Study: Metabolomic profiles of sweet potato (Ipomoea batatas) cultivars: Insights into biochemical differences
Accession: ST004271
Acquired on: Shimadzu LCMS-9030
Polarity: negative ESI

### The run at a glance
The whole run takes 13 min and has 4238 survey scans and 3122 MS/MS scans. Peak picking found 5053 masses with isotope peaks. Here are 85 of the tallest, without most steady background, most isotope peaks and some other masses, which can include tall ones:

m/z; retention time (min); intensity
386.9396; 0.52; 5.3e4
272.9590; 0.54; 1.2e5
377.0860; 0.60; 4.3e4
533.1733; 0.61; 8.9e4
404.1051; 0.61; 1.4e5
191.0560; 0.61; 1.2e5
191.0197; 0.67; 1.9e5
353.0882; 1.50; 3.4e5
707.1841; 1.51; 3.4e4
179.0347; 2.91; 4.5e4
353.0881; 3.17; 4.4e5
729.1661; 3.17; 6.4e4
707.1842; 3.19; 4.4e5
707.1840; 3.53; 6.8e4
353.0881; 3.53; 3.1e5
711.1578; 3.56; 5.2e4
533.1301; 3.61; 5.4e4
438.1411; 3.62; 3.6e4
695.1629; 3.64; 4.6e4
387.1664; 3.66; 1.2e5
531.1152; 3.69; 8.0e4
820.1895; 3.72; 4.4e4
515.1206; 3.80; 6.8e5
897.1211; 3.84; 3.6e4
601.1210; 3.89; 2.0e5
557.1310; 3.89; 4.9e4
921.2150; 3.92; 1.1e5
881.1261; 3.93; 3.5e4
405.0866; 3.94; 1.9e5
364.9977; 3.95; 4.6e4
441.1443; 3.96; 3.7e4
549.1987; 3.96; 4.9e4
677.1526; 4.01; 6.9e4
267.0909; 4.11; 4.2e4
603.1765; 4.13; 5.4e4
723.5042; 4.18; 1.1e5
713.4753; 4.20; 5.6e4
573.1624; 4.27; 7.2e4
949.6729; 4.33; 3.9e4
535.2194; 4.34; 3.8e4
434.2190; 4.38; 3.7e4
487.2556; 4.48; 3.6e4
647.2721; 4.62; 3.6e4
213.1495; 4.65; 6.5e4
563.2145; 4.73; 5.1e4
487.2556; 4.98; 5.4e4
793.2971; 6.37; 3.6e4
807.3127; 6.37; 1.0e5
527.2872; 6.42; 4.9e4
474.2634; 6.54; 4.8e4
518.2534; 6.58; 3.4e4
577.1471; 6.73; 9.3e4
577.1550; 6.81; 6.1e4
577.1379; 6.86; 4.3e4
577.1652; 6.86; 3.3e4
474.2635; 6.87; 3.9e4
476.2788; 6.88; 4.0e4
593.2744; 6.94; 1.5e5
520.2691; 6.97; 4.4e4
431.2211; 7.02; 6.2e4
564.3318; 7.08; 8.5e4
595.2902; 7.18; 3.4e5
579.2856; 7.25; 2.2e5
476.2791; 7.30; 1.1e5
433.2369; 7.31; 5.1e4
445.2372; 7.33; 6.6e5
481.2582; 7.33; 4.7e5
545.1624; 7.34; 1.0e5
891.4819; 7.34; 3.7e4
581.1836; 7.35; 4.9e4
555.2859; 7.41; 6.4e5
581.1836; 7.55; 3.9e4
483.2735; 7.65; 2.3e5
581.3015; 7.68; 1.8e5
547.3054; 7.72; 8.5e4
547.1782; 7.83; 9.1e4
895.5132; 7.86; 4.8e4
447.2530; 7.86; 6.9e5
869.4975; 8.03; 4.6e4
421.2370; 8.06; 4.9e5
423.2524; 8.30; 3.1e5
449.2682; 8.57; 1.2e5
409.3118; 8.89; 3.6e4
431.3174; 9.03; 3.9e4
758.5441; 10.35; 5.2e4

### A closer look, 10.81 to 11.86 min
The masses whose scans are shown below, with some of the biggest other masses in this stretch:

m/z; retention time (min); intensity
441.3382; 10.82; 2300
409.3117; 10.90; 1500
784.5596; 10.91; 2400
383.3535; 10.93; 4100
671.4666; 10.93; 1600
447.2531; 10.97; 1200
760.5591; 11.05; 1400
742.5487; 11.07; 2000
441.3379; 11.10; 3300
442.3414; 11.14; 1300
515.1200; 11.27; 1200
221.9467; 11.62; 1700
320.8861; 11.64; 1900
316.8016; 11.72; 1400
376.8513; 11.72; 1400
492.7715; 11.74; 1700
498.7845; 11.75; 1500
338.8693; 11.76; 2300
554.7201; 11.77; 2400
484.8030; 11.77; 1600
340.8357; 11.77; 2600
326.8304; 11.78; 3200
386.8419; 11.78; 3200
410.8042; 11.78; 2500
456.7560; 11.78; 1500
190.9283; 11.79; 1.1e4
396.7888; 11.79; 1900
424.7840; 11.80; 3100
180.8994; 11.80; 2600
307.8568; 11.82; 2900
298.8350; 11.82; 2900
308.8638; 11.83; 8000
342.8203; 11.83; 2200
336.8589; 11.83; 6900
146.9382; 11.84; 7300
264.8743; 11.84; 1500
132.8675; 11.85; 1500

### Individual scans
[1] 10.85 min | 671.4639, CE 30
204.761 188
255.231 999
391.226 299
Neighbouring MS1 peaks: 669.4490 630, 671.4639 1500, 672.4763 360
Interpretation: Tentatively the lipid PA 34:2 (C37H69O8P, [M-H]-). Confidence 0.54.
Peak formulas, by exact mass: 255.231 C16H31O2-; 391.226 C19H36O6P-

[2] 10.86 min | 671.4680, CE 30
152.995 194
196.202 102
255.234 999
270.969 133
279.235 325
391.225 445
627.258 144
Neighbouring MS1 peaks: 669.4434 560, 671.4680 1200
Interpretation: Lipid: PA 16:0_18:2 (C37H69O8P, [M-H]-).
Peak formulas, by exact mass: 255.234 C16H31O2-; 391.225 C19H36O6P-

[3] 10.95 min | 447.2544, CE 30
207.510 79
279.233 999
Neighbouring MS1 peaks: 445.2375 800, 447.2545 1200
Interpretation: Tentatively CCCCCC=CCC=CCCCCCCCC(=O)OCC(O)COP(=O)(O)OC or a related isomer (C22H41O7P, [M-H]-). A better scan would help confirm this. Confidence 0.50.
Peak formulas, by exact mass: 279.233 C18H31O2-

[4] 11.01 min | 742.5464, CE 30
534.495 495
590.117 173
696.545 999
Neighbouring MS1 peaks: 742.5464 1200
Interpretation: Ion formula C41H76NO10-; adduct and structure open. A better scan would help confirm this.

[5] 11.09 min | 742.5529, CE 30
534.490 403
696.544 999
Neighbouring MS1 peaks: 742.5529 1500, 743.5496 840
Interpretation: [M+HCOO]- of HexCer 34:2;O2, C40H75NO8. Confidence 1.00.
Peak formulas, by exact mass: 534.490 C34H64NO3-; 696.544 C40H74NO8- (CH2O2 lost)

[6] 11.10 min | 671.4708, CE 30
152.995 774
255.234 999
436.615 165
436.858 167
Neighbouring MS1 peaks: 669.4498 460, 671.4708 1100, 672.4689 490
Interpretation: Ion formula C37H68O8P-; adduct and structure open. A better scan would help confirm this.

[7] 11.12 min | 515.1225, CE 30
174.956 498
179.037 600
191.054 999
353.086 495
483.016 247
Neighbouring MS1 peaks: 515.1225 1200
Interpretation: Ion formula C25H23O12-; adduct and structure open. A better scan would help confirm this. Much of the strong signal is not assigned to this ion.

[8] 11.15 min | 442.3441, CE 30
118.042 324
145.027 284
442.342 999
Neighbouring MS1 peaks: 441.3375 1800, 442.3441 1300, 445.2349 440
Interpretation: Best ion formula, uncertain: C29H45O3-. The selected precursor is its M+1 isotope peak. Confidence 0.63.

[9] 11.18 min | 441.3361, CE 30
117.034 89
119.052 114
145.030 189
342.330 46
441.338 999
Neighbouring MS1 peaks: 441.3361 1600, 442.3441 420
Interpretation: Ion C29H45O3-, likely [M-H]- of C29H46O3; structure open. Confidence 0.97.
Peak formulas, by exact mass: 117.034 C8H5O-; 145.030 C9H5O2-; 342.330 C25H42-•; 441.338 C29H45O3- precursor
Ranked candidates for C29H46O3 [M-H]-: 12% CCCCCCCCC=CCCCCCCCCCCOC(=O)C=Cc1ccc(O)cc1 (in silico); 88% not listed

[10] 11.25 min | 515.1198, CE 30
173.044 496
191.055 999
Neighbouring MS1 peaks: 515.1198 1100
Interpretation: [M-H]- of C25H24O12; probably Isochlorogenic acid A, O=C(C=Cc1ccc(O)c(O)c1)OC1CC(O)(C(=O)O)CC(OC(=O)C=Cc2ccc(O)c(O)c2)C1O or a near isomer. Confidence 0.81.
Peak formulas, by exact mass: 191.055 C7H11O6-
Ranked candidates for C25H24O12 [M-H]-: 25% Isochlorogenic acid A, O=C(C=Cc1ccc(O)c(O)c1)OC1CC(O)(C(=O)O)CC(OC(=O)C=Cc2ccc(O)c(O)c2)C1O; 21% 3,4-di-O-caffeoylquinic acid, O=C(C=Cc1ccc(O)c(O)c1)OC1CC(O)(C(=O)O)CC(O)C1OC(=O)C=Cc1ccc(O)c(O)c1; 17% Cynarin, O=C(C=Cc1ccc(O)c(O)c1)OC1CC(OC(=O)C=Cc2ccc(O)c(O)c2)(C(=O)O)CC(O)C1O; 8% 1,4-Dicaffeoylquinic acid, O=C(C=Cc1ccc(O)c(O)c1)OC1C(O)CC(OC(=O)C=Cc2ccc(O)c(O)c2)(C(=O)O)CC1O; 6% O=C(C=Cc1ccc(O)c(O)c1)OC1CC(OC(=O)C=Cc2ccc(O)c(O)c2)C(O)C(O)(C(=O)O)C1; 23% not listed

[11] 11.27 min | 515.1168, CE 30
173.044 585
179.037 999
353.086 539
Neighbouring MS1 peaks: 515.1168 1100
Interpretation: Ion formula C25H23O12-; adduct and structure open. A better scan would help confirm this.

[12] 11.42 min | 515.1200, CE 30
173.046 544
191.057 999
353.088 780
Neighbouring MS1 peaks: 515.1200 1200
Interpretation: [M-H]- of C25H24O12; probably Cynarin, O=C(C=Cc1ccc(O)c(O)c1)OC1CC(OC(=O)C=Cc2ccc(O)c(O)c2)(C(=O)O)CC(O)C1O or a near isomer. Confidence 0.78.
Peak formulas, by exact mass: 173.046 C7H9O5-; 191.057 C7H11O6-; 353.088 C16H17O9-
Ranked candidates for C25H24O12 [M-H]-: 14% Cynarin, O=C(C=Cc1ccc(O)c(O)c1)OC1CC(OC(=O)C=Cc2ccc(O)c(O)c2)(C(=O)O)CC(O)C1O; 14% Isochlorogenic acid A, O=C(C=Cc1ccc(O)c(O)c1)OC1CC(O)(C(=O)O)CC(OC(=O)C=Cc2ccc(O)c(O)c2)C1O; 12% 3,4-di-O-caffeoylquinic acid, O=C(C=Cc1ccc(O)c(O)c1)OC1CC(O)(C(=O)O)CC(O)C1OC(=O)C=Cc1ccc(O)c(O)c1; 5% O=C(C=Cc1ccc(O)c(O)c1)OC1CC(O)(C(=O)O)CC(O)C1OC(=O)C=Cc1cc(O)cc(O)c1; 3% O=C(C=Cc1ccc(O)c(O)c1)OC1CCC(OC(=O)C=Cc2ccc(O)c(O)c2)(C(=O)O)C(O)C1O; 52% not listed

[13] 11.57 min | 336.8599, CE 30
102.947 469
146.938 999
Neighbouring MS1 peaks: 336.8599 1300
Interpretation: Likely inorganic or metal-containing ion. A better scan would help confirm this. Confidence 0.78.

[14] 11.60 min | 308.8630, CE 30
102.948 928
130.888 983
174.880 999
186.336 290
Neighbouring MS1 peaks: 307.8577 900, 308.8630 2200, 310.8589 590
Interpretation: Likely inorganic or metal-containing ion. Confidence 0.80.

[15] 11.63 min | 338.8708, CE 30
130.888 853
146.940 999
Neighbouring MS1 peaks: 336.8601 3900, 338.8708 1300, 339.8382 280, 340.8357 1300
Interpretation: Likely inorganic or metal-containing ion. A better scan would help confirm this. Confidence 0.78.

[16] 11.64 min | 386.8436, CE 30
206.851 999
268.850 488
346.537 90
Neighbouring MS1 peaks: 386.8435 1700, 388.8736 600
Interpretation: Likely inorganic or metal-containing ion. A better scan would help confirm this. Confidence 0.78.

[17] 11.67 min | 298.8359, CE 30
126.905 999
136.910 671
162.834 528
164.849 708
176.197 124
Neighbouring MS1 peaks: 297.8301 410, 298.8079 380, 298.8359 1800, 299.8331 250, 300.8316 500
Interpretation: Likely inorganic or metal-containing ion. Confidence 0.80.

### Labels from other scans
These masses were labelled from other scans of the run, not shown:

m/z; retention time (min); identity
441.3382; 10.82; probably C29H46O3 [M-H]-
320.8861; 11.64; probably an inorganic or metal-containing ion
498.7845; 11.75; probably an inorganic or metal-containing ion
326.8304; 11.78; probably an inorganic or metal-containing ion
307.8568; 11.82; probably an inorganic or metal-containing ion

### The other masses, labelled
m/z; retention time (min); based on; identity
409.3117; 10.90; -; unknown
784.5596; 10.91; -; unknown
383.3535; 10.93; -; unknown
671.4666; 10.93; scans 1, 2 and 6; PA 16:0_18:2, C37H69O8P [M-H]-
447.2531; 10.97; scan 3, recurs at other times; tentatively CCCCCC=CCC=CCCCCCCCC(=O)OCC(O)COP(=O)(O)OC or an isomer, C22H41O7P [M-H]- (perhaps background, or a peak's tail)
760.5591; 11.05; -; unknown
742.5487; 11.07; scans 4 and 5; HexCer 34:2;O2, C40H75NO8 [M+HCOO]-
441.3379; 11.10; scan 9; probably C29H46O3 [M-H]-
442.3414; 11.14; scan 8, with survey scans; probably an isotope peak of 441.3379
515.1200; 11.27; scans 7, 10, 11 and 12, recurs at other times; likely Isochlorogenic acid A or an isomer, C25H24O12 [M-H]- (perhaps background, or a peak's tail)
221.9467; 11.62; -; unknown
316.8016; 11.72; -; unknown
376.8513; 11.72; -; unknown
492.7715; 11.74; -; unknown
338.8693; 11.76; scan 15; probably an inorganic or metal-containing ion
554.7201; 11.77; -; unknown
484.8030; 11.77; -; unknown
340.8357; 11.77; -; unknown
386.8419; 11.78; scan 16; probably an inorganic or metal-containing ion
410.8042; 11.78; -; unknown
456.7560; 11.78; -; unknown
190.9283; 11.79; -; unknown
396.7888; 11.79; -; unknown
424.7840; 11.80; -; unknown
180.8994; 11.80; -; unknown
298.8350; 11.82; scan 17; probably an inorganic or metal-containing ion
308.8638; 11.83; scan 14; probably an inorganic or metal-containing ion
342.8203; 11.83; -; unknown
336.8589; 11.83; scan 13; probably an inorganic or metal-containing ion
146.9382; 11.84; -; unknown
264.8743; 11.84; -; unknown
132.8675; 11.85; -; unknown